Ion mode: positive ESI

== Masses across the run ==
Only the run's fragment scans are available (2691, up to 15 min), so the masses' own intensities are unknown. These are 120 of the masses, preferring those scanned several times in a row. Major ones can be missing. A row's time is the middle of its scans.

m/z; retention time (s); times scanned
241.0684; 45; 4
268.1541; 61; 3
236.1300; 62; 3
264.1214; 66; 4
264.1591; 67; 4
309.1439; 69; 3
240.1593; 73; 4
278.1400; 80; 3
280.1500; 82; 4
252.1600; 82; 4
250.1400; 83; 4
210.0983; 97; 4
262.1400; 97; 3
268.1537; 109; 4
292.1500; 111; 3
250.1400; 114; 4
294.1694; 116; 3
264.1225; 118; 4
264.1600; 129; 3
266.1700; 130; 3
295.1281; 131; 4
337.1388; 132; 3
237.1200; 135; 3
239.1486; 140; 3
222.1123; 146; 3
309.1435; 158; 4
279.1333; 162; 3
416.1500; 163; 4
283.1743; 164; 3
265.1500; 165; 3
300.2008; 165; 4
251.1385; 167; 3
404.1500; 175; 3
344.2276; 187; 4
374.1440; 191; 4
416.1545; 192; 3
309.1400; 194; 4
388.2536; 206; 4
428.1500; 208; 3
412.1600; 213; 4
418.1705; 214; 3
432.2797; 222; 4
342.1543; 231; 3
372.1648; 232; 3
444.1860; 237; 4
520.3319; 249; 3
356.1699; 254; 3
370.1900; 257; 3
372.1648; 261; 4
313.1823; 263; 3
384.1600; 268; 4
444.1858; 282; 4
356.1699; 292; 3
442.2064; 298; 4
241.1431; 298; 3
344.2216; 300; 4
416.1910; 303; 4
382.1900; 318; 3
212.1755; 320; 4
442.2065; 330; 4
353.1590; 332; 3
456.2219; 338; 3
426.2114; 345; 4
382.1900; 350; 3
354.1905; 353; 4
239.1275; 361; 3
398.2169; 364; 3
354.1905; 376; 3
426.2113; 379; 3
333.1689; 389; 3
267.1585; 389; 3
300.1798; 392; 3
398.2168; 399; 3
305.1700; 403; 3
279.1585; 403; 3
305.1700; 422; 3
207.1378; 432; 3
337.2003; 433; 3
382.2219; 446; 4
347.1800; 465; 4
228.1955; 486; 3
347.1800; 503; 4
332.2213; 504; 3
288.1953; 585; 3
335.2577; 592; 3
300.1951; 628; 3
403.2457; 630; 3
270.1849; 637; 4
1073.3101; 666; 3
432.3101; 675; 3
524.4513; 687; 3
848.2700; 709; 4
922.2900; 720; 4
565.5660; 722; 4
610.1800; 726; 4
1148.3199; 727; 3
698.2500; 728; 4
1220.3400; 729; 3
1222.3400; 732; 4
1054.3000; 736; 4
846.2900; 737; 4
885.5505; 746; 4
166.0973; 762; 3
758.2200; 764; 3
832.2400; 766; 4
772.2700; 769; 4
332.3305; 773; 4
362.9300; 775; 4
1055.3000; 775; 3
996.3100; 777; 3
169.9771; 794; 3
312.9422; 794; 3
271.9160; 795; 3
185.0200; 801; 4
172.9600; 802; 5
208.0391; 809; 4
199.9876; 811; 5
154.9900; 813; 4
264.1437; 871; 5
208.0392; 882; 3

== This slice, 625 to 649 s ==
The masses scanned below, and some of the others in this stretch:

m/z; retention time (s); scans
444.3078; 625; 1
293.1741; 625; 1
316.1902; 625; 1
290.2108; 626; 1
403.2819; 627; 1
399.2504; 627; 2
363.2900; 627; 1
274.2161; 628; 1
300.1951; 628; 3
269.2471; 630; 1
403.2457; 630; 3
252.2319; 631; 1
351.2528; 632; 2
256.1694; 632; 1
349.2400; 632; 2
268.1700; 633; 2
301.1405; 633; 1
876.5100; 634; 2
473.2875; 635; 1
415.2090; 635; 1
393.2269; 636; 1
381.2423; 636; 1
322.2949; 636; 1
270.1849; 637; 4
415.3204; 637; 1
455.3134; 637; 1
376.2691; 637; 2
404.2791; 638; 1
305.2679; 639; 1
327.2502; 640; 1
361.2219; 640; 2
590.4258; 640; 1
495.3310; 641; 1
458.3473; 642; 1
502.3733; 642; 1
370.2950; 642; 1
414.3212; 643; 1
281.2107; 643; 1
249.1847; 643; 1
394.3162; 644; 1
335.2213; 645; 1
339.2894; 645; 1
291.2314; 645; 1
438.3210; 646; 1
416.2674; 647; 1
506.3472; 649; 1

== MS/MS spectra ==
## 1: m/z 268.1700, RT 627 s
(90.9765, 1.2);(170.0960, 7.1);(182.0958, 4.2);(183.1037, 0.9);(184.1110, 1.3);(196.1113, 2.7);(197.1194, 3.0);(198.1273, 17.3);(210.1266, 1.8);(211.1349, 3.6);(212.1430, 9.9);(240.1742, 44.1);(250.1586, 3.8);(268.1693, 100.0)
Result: Ion formula C18H22NO+; adduct and structure open. Likely class: Indoles and derivatives.
Peak formulas, by exact mass:
- 268.1693: C18H22NO+ (precursor)
- 250.1586: C18H20N+ loss of H2O
- 240.1742: C17H22N+ loss of CO
- 212.1430: C15H18N+ loss of C3H4O
- 210.1266: C15H16N+ loss of C3H6O
- 198.1273: C14H16N+ loss of C4H6O
- 196.1113: C14H14N+ loss of C4H8O
- 182.0958: C13H12N+ loss of C5H10O
- 170.0960: C12H12N+ loss of C6H10O

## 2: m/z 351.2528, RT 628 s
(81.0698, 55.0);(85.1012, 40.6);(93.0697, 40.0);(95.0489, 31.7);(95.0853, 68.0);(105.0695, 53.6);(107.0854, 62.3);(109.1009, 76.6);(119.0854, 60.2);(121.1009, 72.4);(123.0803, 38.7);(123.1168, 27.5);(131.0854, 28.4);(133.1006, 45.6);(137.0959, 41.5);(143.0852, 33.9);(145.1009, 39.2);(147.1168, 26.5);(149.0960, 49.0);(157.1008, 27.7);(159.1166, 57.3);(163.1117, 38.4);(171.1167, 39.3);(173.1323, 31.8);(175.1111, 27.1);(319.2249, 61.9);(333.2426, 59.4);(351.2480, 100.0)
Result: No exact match. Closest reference: 6-Oxocativic acid, CC1=CC(=O)C2C(C)(C)CCCC2(C)C1CCC(C)CC(=O)O ([M+H]+ 321.2424), shifted by +30.0106 (+CH2O). (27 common, 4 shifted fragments) So [M+H]+ of C21H34O4. Treat the relationship as a lead only.
Peak formulas, by exact mass:
- 333.2426: C21H33O3+ loss of H2O
- 175.1111: C12H15O+
- 173.1323: C13H17+
- 163.1117: C11H15O+
- 159.1166: C12H15+
- 149.0960: C10H13O+
- 147.1168: C11H15+
- 137.0959: C9H13O+
- 131.0854: C10H11+
- 123.1168: C9H15+
- 123.0803: C8H11O+
- 119.0854: C9H11+
- 109.1009: C8H13+
- 107.0854: C8H11+
- 105.0695: C8H9+
- 95.0853: C7H11+
- 93.0697: C7H9+
- 81.0698: C6H9+

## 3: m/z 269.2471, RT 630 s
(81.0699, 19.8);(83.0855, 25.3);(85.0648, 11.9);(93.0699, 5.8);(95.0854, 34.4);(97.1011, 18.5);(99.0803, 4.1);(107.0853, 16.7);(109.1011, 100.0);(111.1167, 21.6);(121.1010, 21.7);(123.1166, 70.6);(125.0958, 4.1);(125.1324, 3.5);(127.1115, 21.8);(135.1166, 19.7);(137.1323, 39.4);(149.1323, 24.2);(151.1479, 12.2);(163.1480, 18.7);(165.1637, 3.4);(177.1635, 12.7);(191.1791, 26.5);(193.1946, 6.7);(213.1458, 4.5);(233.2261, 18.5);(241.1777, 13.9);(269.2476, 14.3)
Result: Likely formula C17H32O2 ([M+H]+, ion C17H33O2+).
Peak formulas, by exact mass:
- 269.2476: C17H33O2+ (precursor)
- 233.2261: C17H29+ loss of 2 H2O
- 193.1946: C14H25+ loss of C3H8O2
- 191.1791: C14H23+
- 151.1479: C11H19+
- 137.1323: C10H17+
- 135.1166: C10H15+
- 127.1115: C8H15O+
- 125.0958: C8H13O+
- 123.1166: C9H15+
- 111.1167: C8H15+
- 109.1011: C8H13+
- 107.0853: C8H11+
- 99.0803: C6H11O+
- 97.1011: C7H13+
- 95.0854: C7H11+
- 93.0699: C7H9+
- 85.0648: C5H9O+
- 83.0855: C6H11+
- 81.0699: C6H9+

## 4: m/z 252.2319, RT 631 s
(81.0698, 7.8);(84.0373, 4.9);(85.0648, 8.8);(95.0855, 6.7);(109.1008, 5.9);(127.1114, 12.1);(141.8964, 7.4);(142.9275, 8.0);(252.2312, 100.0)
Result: Ion formula C16H30NO+; adduct and structure open.
Peak formulas, by exact mass:
- 252.2312: C16H30NO+ (precursor)
- 127.1114: C8H15O+
- 109.1008: C8H13+
- 95.0855: C7H11+
- 85.0648: C5H9O+
- 81.0698: C6H9+

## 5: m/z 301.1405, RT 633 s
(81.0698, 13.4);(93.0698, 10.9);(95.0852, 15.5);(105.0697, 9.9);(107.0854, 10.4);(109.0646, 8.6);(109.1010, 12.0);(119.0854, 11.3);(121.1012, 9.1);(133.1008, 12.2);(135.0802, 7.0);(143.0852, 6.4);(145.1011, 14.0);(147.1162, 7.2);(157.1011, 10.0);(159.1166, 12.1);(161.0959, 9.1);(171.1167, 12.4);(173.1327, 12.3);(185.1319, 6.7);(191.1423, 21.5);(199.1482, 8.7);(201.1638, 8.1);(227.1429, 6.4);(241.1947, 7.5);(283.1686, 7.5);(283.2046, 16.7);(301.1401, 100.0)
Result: Likely formula C16H22O4 ([M+Na]+, ion C16H22NaO4+). This scan alone may not settle the call.
Peak formulas, by exact mass:
- 301.1401: C16H22NaO4+ (precursor)
- 227.1429: C16H19O+
- 199.1482: C15H19+
- 191.1423: C13H19O+
- 185.1319: C14H17+
- 173.1327: C13H17+
- 171.1167: C13H15+
- 161.0959: C11H13O+
- 159.1166: C12H15+
- 157.1011: C12H13+
- 147.1162: C11H15+
- 143.0852: C11H11+
- 135.0802: C9H11O+
- 119.0854: C9H11+
- 109.1010: C8H13+
- 109.0646: C7H9O+
- 107.0854: C8H11+
- 105.0697: C8H9+
- 95.0852: C7H11+
- 93.0698: C7H9+
- 81.0698: C6H9+

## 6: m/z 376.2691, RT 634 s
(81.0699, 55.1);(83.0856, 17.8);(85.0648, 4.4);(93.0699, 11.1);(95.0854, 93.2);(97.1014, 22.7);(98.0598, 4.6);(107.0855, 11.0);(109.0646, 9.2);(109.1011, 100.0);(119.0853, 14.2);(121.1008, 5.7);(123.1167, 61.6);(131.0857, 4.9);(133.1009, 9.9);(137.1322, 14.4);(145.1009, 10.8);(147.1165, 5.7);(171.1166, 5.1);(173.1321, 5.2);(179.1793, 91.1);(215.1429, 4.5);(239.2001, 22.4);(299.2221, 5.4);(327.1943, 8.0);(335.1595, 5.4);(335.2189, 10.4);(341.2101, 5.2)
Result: Likely formula C19H34O6 ([M+NH4]+, ion C19H38NO6+).
Peak formulas, by exact mass:
- 299.2221: C17H31O4+ loss of C2H7NO2
- 239.2001: C15H27O2+
- 179.1793: C13H23+
- 173.1321: C13H17+
- 171.1166: C13H15+
- 147.1165: C11H15+
- 137.1322: C10H17+
- 131.0857: C10H11+
- 123.1167: C9H15+
- 119.0853: C9H11+
- 109.1011: C8H13+
- 109.0646: C7H9O+
- 107.0855: C8H11+
- 97.1014: C7H13+
- 95.0854: C7H11+
- 93.0699: C7H9+
- 85.0648: C5H9O+
- 83.0856: C6H11+
- 81.0699: C6H9+

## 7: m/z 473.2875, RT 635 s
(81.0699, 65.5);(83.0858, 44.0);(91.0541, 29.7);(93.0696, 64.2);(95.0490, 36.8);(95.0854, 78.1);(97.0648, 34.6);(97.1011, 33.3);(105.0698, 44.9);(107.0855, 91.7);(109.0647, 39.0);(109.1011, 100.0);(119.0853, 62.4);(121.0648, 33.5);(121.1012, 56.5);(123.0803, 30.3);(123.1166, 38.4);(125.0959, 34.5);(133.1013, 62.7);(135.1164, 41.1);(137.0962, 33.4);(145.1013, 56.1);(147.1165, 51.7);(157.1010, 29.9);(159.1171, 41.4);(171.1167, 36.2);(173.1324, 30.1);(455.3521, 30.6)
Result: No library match. Ranked ion formulas (unconfirmed): C28H41O6+, score 0.27. Fragments with one fitting formula: 173.1324 C13H17+, 171.1167 C13H15+, 159.1171 C12H15+, 157.1010 C12H13+, 147.1165 C11H15+, 137.0962 C9H13O+, 135.1164 C10H15+, 125.0959 C8H13O+, 123.1166 C9H15+, 123.0803 C8H11O+, 121.0648 C8H9O+, 119.0853 C9H11+, 109.1011 C8H13+, 109.0647 C7H9O+, 107.0855 C8H11+, 105.0698 C8H9+, 97.1011 C7H13+, 97.0648 C6H9O+, 95.0854 C7H11+, 95.0490 C6H7O+, 93.0696 C7H9+, 91.0541 C7H7+, 83.0858 C6H11+, 81.0699 C6H9+. Commonly read as 91.0541 (benzyl or tropylium), though other structures fit.

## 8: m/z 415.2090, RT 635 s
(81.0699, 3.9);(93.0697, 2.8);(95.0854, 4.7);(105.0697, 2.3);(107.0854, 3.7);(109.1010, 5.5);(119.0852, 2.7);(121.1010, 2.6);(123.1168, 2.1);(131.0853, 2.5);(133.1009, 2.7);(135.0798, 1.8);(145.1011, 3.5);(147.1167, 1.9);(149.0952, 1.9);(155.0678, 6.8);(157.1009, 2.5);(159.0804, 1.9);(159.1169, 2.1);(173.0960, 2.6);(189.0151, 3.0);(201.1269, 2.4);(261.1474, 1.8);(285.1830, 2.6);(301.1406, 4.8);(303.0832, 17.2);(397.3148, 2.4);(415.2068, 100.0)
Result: Likely formula C22H32O6 ([M+Na]+, ion C22H32NaO6+).
Peak formulas, by exact mass:
- 415.2068: C22H32NaO6+ (precursor)
- 303.0832: C14H16NaO6+
- 301.1406: C16H22NaO4+
- 261.1474: C16H21O3+
- 201.1269: C14H17O+
- 189.0151: C8H6NaO4+
- 173.0960: C12H13O+
- 159.1169: C12H15+
- 159.0804: C11H11O+
- 157.1009: C12H13+
- 155.0678: C6H12NaO3+
- 149.0952: C10H13O+
- 147.1167: C11H15+
- 135.0798: C9H11O+
- 131.0853: C10H11+
- 123.1168: C9H15+
- 119.0852: C9H11+
- 109.1010: C8H13+
- 107.0854: C8H11+
- 105.0697: C8H9+
- 95.0854: C7H11+
- 93.0697: C7H9+
- 81.0699: C6H9+

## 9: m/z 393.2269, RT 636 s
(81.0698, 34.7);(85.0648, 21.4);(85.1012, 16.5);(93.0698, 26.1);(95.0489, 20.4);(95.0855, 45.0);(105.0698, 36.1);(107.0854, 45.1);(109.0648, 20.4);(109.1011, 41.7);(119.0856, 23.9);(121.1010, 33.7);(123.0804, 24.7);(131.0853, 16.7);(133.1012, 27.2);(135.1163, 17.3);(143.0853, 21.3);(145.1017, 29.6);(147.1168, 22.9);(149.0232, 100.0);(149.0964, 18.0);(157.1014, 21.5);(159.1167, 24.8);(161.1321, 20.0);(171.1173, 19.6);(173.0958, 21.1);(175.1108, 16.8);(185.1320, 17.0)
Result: Comes out with scan 8, and together they fit one molecule, C22H32O6, as [M+Na]+ there and [M+H]+ here. That would make the ion C22H33O6+.
Peak formulas, by exact mass:
- 185.1320: C14H17+
- 175.1108: C12H15O+
- 173.0958: C12H13O+
- 171.1173: C13H15+
- 161.1321: C12H17+
- 159.1167: C12H15+
- 157.1014: C12H13+
- 149.0964: C10H13O+
- 149.0232: C8H5O3+
- 147.1168: C11H15+
- 143.0853: C11H11+
- 135.1163: C10H15+
- 131.0853: C10H11+
- 123.0804: C8H11O+
- 119.0856: C9H11+
- 109.1011: C8H13+
- 109.0648: C7H9O+
- 107.0854: C8H11+
- 105.0698: C8H9+
- 95.0855: C7H11+
- 95.0489: C6H7O+
- 93.0698: C7H9+
- 85.1012: C6H13+
- 85.0648: C5H9O+
- 81.0698: C6H9+

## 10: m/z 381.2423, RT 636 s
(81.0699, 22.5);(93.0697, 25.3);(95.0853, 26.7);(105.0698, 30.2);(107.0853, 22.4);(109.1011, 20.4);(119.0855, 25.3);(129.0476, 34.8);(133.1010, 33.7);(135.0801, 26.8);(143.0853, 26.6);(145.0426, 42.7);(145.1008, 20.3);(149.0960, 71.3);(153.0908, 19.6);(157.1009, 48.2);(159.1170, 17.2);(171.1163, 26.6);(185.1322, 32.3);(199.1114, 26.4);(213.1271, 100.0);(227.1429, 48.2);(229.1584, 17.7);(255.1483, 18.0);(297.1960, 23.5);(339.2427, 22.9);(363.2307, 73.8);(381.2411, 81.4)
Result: Ion formula C25H33O3+; adduct and structure open.
Peak formulas, by exact mass:
- 381.2411: C25H33O3+ (precursor)
- 363.2307: C25H31O2+ loss of H2O
- 229.1584: C16H21O+
- 227.1429: C16H19O+
- 213.1271: C15H17O+
- 199.1114: C14H15O+
- 185.1322: C14H17+
- 171.1163: C13H15+
- 159.1170: C12H15+
- 157.1009: C12H13+
- 153.0908: C9H13O2+
- 149.0960: C10H13O+
- 143.0853: C11H11+
- 135.0801: C9H11O+
- 119.0855: C9H11+
- 109.1011: C8H13+
- 107.0853: C8H11+
- 105.0698: C8H9+
- 95.0853: C7H11+
- 93.0697: C7H9+
- 81.0699: C6H9+

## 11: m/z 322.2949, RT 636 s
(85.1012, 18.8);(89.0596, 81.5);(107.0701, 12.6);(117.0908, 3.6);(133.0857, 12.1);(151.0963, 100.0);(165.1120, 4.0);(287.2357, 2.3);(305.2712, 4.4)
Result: Tentatively 2-[2-(2-undecoxyethoxy)ethoxy]ethanol, CCCCCCCCCCCOCCOCCOCCO or a related isomer (C17H36O4, [M+NH4]+). Likely class: Organooxygen compounds.
Peak formulas, by exact mass:
- 165.1120: C7H17O4+
- 151.0963: C6H15O4+
- 107.0701: C4H11O3+
- 85.1012: C6H13+

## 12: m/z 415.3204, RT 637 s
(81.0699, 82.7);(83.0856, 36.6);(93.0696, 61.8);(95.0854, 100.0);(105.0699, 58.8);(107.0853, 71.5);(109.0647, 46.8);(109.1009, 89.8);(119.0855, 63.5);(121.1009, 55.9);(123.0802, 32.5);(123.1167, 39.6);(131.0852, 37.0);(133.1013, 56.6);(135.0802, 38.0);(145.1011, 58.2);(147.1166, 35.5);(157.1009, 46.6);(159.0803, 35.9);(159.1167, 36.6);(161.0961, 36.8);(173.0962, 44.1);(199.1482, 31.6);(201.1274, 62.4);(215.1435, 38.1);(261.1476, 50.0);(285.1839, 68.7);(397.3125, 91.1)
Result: Ion formula C27H43O3+; adduct and structure open.
Peak formulas, by exact mass:
- 285.1839: C19H25O2+
- 261.1476: C16H21O3+
- 215.1435: C15H19O+
- 201.1274: C14H17O+
- 199.1482: C15H19+
- 173.0962: C12H13O+
- 161.0961: C11H13O+
- 159.1167: C12H15+
- 159.0803: C11H11O+
- 157.1009: C12H13+
- 147.1166: C11H15+
- 135.0802: C9H11O+
- 131.0852: C10H11+
- 123.1167: C9H15+
- 123.0802: C8H11O+
- 119.0855: C9H11+
- 109.1009: C8H13+
- 109.0647: C7H9O+
- 107.0853: C8H11+
- 105.0699: C8H9+
- 95.0854: C7H11+
- 93.0696: C7H9+
- 83.0856: C6H11+
- 81.0699: C6H9+

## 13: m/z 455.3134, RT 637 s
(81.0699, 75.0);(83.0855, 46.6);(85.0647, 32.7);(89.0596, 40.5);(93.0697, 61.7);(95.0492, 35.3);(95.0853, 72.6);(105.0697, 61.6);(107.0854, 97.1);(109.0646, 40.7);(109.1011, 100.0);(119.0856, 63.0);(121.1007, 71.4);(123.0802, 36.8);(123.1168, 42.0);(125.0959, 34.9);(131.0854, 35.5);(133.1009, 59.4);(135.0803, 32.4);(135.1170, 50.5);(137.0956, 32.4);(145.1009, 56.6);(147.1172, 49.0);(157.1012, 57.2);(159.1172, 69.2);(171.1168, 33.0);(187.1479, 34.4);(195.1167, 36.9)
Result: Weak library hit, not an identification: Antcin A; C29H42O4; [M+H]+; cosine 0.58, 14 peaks. Ranked ion formulas (unconfirmed): C29H43O4+, score 0.38. Fragments with one fitting formula: 171.1168 C13H15+, 159.1172 C12H15+, 157.1012 C12H13+, 147.1172 C11H15+, 137.0956 C9H13O+, 135.1170 C10H15+, 135.0803 C9H11O+, 131.0854 C10H11+, 125.0959 C8H13O+, 123.1168 C9H15+, 123.0802 C8H11O+, 119.0856 C9H11+, 109.1011 C8H13+, 109.0646 C7H9O+, 107.0854 C8H11+, 105.0697 C8H9+, 95.0853 C7H11+, 95.0492 C6H7O+, 93.0697 C7H9+, 89.0596 C4H9O2+, 85.0647 C5H9O+, 83.0855 C6H11+, 81.0699 C6H9+. Commonly read as 89.0596 (polyethylene glycol unit), though other structures fit.

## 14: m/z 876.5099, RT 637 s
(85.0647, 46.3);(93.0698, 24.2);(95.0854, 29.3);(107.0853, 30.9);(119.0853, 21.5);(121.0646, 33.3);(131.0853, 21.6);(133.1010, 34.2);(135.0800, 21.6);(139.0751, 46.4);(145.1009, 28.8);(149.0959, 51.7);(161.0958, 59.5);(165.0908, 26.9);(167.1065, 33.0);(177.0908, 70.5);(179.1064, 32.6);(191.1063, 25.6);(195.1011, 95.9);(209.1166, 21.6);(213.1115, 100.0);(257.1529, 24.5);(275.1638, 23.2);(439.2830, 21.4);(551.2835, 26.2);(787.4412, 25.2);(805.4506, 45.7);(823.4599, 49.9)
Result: Tentatively CC1=CC(C)CC2(C)CCC(O2)C23CCC(C)(CC(O2)C2OC(C)(CC2=O)C2OC4(CCCC(O4)C(C)C(=O)OC4CC(C5(O)OCCC(C)C5O)OC4C=C1)CCC2O)O3 or a related isomer (C47H70O14, [M+NH4]+).
Peak formulas, by exact mass:
- 823.4599: C47H67O12+ loss of 2 H2O + NH3
- 805.4506: C47H65O11+
- 787.4412: C47H63O10+
- 551.2835: C29H43O10+
- 439.2830: C28H39O4+
- 275.1638: C17H23O3+
- 257.1529: C17H21O2+
- 213.1115: C11H17O4+
- 209.1166: C12H17O3+
- 195.1011: C11H15O3+
- 191.1063: C12H15O2+
- 179.1064: C11H15O2+
- 177.0908: C11H13O2+
- 167.1065: C10H15O2+
- 165.0908: C10H13O2+
- 161.0958: C11H13O+
- 149.0959: C10H13O+
- 139.0751: C8H11O2+
- 135.0800: C9H11O+
- 131.0853: C10H11+
- 121.0646: C8H9O+
- 119.0853: C9H11+
- 107.0853: C8H11+
- 95.0854: C7H11+
- 93.0698: C7H9+
- 85.0647: C5H9O+

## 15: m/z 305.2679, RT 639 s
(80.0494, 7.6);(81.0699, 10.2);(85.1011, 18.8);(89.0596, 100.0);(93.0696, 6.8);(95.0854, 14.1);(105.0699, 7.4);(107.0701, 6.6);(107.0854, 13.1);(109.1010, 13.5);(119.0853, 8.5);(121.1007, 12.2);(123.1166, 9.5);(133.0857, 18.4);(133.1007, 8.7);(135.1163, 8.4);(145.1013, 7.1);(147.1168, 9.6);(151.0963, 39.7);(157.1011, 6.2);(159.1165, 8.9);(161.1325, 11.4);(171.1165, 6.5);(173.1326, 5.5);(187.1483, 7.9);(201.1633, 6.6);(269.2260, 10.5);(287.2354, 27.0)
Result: Appears at about the same time as scan 11, and together they fit one molecule, C17H36O4, as [M+NH4]+ there and [M+H]+ here. So this ion is probably C17H37O4+.
Peak formulas, by exact mass:
- 161.1325: C12H17+
- 151.0963: C6H15O4+
- 147.1168: C11H15+
- 135.1163: C10H15+
- 123.1166: C9H15+
- 119.0853: C9H11+
- 109.1010: C8H13+
- 107.0854: C8H11+
- 107.0701: C4H11O3+
- 105.0699: C8H9+
- 95.0854: C7H11+
- 93.0696: C7H9+
- 85.1011: C6H13+
- 81.0699: C6H9+
Chance of each structure for C17H36O4 [M+H]+:
- 2-[2-(2-undecoxyethoxy)ethoxy]ethanol, CCCCCCCCCCCOCCOCCOCCO 0.44
- 2-[2-[2-(8-methyldecoxy)ethoxy]ethoxy]ethanol, CCC(C)CCCCCCCOCCOCCOCCO 0.03
- not listed 0.53

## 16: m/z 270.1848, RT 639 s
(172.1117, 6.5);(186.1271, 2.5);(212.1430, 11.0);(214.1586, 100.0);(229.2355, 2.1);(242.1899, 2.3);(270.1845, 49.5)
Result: Likely formula C18H23NO ([M+H]+, ion C18H24NO+). Likely class: Indoles and derivatives.
Peak formulas, by exact mass:
- 270.1845: C18H24NO+ (precursor)
- 214.1586: C15H20N+ loss of C3H4O
- 212.1430: C15H18N+ loss of C3H6O
- 172.1117: C12H14N+ loss of C6H10O

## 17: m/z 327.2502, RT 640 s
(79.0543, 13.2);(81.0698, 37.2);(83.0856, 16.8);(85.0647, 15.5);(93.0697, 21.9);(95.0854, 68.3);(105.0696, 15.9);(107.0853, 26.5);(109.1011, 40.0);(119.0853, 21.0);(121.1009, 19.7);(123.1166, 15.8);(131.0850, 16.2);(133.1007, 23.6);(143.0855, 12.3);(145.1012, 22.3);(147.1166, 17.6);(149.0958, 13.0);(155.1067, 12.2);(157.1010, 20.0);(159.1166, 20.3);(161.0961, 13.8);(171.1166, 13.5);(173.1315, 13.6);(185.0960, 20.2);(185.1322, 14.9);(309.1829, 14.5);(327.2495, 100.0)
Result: Elutes with scan 11, and the two masses fit one molecule, C17H36O4, as [M+NH4]+ there and [M+Na]+ here. Tentatively 2-[2-(2-undecoxyethoxy)ethoxy]ethanol, CCCCCCCCCCCOCCOCCOCCO or a related isomer (C17H36O4, [M+Na]+). Likely class: Organooxygen compounds. Another ion of the same compound would help confirm this.
Peak formulas, by exact mass:
- 327.2495: C17H36NaO4+ (precursor)
- 155.1067: C9H15O2+
- 147.1166: C11H15+
- 123.1166: C9H15+
- 119.0853: C9H11+
- 109.1011: C8H13+
- 107.0853: C8H11+
- 105.0696: C8H9+
- 95.0854: C7H11+
- 93.0697: C7H9+
- 85.0647: C5H9O+
- 83.0856: C6H11+
- 81.0698: C6H9+
- 79.0543: C6H7+

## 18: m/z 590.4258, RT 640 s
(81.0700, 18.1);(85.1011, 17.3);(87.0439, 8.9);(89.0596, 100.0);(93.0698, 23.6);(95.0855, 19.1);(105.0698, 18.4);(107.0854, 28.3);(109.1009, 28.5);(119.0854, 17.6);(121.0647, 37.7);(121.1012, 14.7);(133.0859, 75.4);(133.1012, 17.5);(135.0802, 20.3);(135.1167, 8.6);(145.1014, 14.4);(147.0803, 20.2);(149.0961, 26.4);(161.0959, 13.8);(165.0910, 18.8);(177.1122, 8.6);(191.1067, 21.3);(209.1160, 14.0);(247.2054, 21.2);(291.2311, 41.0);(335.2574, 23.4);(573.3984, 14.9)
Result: Tentatively CCCCCCCCCc1ccc(OCCOCCOCCOCCOCCOCCOCCOCCO)cc1 or a related isomer (C31H56O9, [M+NH4]+).
Peak formulas, by exact mass:
- 573.3984: C31H57O9+ loss of NH3
- 291.2311: C19H31O2+
- 247.2054: C17H27O+
- 209.1160: C12H17O3+
- 191.1067: C12H15O2+
- 165.0910: C10H13O2+
- 161.0959: C11H13O+
- 149.0961: C10H13O+
- 147.0803: C10H11O+
- 135.1167: C10H15+
- 135.0802: C9H11O+
- 121.0647: C8H9O+
- 119.0854: C9H11+
- 109.1009: C8H13+
- 107.0854: C8H11+
- 105.0698: C8H9+
- 95.0855: C7H11+
- 93.0698: C7H9+
- 87.0439: C4H7O2+
- 85.1011: C6H13+
- 81.0700: C6H9+
Chance of each structure for C31H56O9 [M+NH4]+:
- CCCCCCCCCc1ccc(OCCOCCOCCOCCOCCOCCOCCOCCO)cc1 0.24
- CCCCCCC(C)(C)c1ccc(OCCOCCOCCOCCOCCOCCOCCOCCO)cc1 0.08
- CCCCCCCCCc1ccccc1OCCOCCOCCOCCOCCOCCOCCOCCO 0.08
- not listed 0.60

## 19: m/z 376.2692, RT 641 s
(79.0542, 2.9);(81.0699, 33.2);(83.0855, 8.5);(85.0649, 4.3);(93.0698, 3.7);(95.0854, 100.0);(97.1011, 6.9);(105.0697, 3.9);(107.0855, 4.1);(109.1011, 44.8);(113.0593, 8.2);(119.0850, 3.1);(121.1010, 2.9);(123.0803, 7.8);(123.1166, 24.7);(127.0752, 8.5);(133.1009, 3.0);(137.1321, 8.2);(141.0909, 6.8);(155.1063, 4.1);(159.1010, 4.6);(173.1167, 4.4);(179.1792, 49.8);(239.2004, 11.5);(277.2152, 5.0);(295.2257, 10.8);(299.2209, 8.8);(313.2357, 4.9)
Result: Likely formula C19H34O6 ([M+NH4]+, ion C19H38NO6+).
Peak formulas, by exact mass:
- 313.2357: C18H33O4+ loss of CH5NO2
- 299.2209: C17H31O4+ loss of C2H7NO2
- 295.2257: C18H31O3+
- 277.2152: C18H29O2+
- 239.2004: C15H27O2+
- 179.1792: C13H23+
- 173.1167: C9H17O3+
- 159.1010: C8H15O3+
- 155.1063: C9H15O2+
- 141.0909: C8H13O2+
- 137.1321: C10H17+
- 127.0752: C7H11O2+
- 123.1166: C9H15+
- 123.0803: C8H11O+
- 113.0593: C6H9O2+
- 109.1011: C8H13+
- 107.0855: C8H11+
- 97.1011: C7H13+
- 95.0854: C7H11+
- 85.0649: C5H9O+
- 83.0855: C6H11+
- 81.0699: C6H9+

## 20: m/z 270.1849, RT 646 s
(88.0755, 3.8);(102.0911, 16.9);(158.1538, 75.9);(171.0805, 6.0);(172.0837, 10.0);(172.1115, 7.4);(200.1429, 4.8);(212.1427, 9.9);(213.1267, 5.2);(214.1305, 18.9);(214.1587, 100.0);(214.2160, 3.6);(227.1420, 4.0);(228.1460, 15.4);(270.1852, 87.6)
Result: Tentative composition C18H24NO+.
Peak formulas, by exact mass:
- 270.1852: C18H24NO+ (precursor)
- 214.1587: C15H20N+ loss of C3H4O
- 213.1267: C15H17O+ loss of C3H7N
- 212.1427: C15H18N+ loss of C3H6O
- 200.1429: C14H18N+ loss of C4H6O
- 172.1115: C12H14N+ loss of C6H10O
- 171.0805: C12H11O+ loss of C6H13N
- 102.0911: C5H12NO+

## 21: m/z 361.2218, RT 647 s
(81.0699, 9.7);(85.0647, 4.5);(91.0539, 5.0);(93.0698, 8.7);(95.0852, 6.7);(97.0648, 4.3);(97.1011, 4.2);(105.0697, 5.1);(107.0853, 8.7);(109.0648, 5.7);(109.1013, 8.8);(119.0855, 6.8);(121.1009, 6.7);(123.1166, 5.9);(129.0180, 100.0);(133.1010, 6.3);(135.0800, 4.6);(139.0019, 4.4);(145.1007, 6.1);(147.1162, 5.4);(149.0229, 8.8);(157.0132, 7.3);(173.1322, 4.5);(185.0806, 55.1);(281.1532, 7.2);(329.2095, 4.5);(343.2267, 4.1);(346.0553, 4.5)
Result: [M+H]+ of C18H32O7: Tributyl citrate, CCCCOC(=O)CC(O)(CC(=O)OCCCC)C(=O)OCCCC, or an isomer much like it. Likely class: Carboxylic acids and derivatives.
Peak formulas, by exact mass:
- 185.0806: C9H13O4+
- 173.1322: C13H17+
- 157.0132: C6H5O5+
- 149.0229: C8H5O3+
- 147.1162: C11H15+
- 135.0800: C9H11O+
- 129.0180: C5H5O4+
- 123.1166: C9H15+
- 119.0855: C9H11+
- 109.1013: C8H13+
- 109.0648: C7H9O+
- 107.0853: C8H11+
- 105.0697: C8H9+
- 97.1011: C7H13+
- 97.0648: C6H9O+
- 95.0852: C7H11+
- 93.0698: C7H9+
- 91.0539: C7H7+
- 85.0647: C5H9O+
- 81.0699: C6H9+
Chance of each structure for C18H32O7 [M+H]+:
- Tributyl citrate, CCCCOC(=O)CC(O)(CC(=O)OCCCC)C(=O)OCCCC 0.28
- tris(2-methylpropyl) 2-hydroxypropane-1,2,3-tricarboxylate, CC(C)COC(=O)CC(O)(CC(=O)OCC(C)C)C(=O)OCC(C)C 0.04
- not listed 0.68

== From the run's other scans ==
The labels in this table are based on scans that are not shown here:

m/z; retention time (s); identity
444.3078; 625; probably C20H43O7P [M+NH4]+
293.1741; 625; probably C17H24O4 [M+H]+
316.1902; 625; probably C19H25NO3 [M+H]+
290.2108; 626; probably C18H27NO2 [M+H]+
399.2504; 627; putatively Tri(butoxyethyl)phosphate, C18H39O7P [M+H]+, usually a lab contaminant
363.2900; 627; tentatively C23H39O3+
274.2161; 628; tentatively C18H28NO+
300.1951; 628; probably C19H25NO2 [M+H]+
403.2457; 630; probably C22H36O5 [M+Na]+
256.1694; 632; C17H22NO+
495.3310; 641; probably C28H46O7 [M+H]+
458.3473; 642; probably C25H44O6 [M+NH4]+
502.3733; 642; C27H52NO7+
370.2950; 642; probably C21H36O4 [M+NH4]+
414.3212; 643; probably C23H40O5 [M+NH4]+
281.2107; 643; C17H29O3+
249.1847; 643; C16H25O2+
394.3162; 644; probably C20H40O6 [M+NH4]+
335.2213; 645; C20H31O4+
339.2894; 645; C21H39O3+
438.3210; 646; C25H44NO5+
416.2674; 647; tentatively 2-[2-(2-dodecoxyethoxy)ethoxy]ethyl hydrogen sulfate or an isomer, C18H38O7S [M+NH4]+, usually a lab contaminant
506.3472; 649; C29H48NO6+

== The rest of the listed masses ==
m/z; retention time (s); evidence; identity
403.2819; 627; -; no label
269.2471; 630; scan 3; probably C17H32O2 [M+H]+
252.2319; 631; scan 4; C16H30NO+
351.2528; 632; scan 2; probably C21H34O4 [M+H]+
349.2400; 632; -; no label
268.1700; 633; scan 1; C18H22NO+
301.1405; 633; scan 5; probably C16H22O4 [M+Na]+
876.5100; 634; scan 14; tentatively CC1=CC(C)CC2(C)CCC(O2)C23CCC(C)(CC(O2)C2OC(C)(CC2=O)C2OC4(CCCC(O4)C(C)C(=O)OC4CC(C5(O)OCCC(C)C5O)OC4C=C1)CCC2O)O3 or an isomer, C47H70O14 [M+NH4]+
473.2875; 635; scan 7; no label
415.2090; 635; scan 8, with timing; probably [M+Na]+ of the molecule that gives 393.2269 (C22H32O6)
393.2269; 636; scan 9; probably C22H32O6 [M+H]+
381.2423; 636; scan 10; C25H33O3+
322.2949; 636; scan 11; tentatively 2-[2-(2-undecoxyethoxy)ethoxy]ethanol or an isomer, C17H36O4 [M+NH4]+, usually a lab contaminant
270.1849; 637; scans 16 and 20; probably C18H23NO [M+H]+
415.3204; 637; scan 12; C27H43O3+
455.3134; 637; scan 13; no label
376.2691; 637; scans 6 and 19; probably C19H34O6 [M+NH4]+
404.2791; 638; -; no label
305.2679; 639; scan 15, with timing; probably [M+H]+ of the molecule that gives 322.2949 (tentatively 2-[2-(2-undecoxyethoxy)ethoxy]ethanol or an isomer), usually a lab contaminant
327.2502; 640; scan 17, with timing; probably [M+Na]+ of the molecule that gives 322.2949 (tentatively 2-[2-(2-undecoxyethoxy)ethoxy]ethanol or an isomer), usually a lab contaminant
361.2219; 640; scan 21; Tributyl citrate or an isomer, C18H32O7 [M+H]+, usually a lab contaminant
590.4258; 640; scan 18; tentatively CCCCCCCCCc1ccc(OCCOCCOCCOCCOCCOCCOCCOCCO)cc1 or an isomer, C31H56O9 [M+NH4]+, usually a lab contaminant
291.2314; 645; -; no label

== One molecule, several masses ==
- At 636 s, 2 masses probably come from one molecule, C22H32O6: 393.2269 [M+H]+ and 415.2090 [M+Na]+.
- At 636 s, 3 masses probably come from one molecule, tentatively 2-[2-(2-undecoxyethoxy)ethoxy]ethanol or an isomer (C17H36O4), usually a lab contaminant: 322.2949 [M+NH4]+, 305.2679 [M+H]+ and 327.2502 [M+Na]+.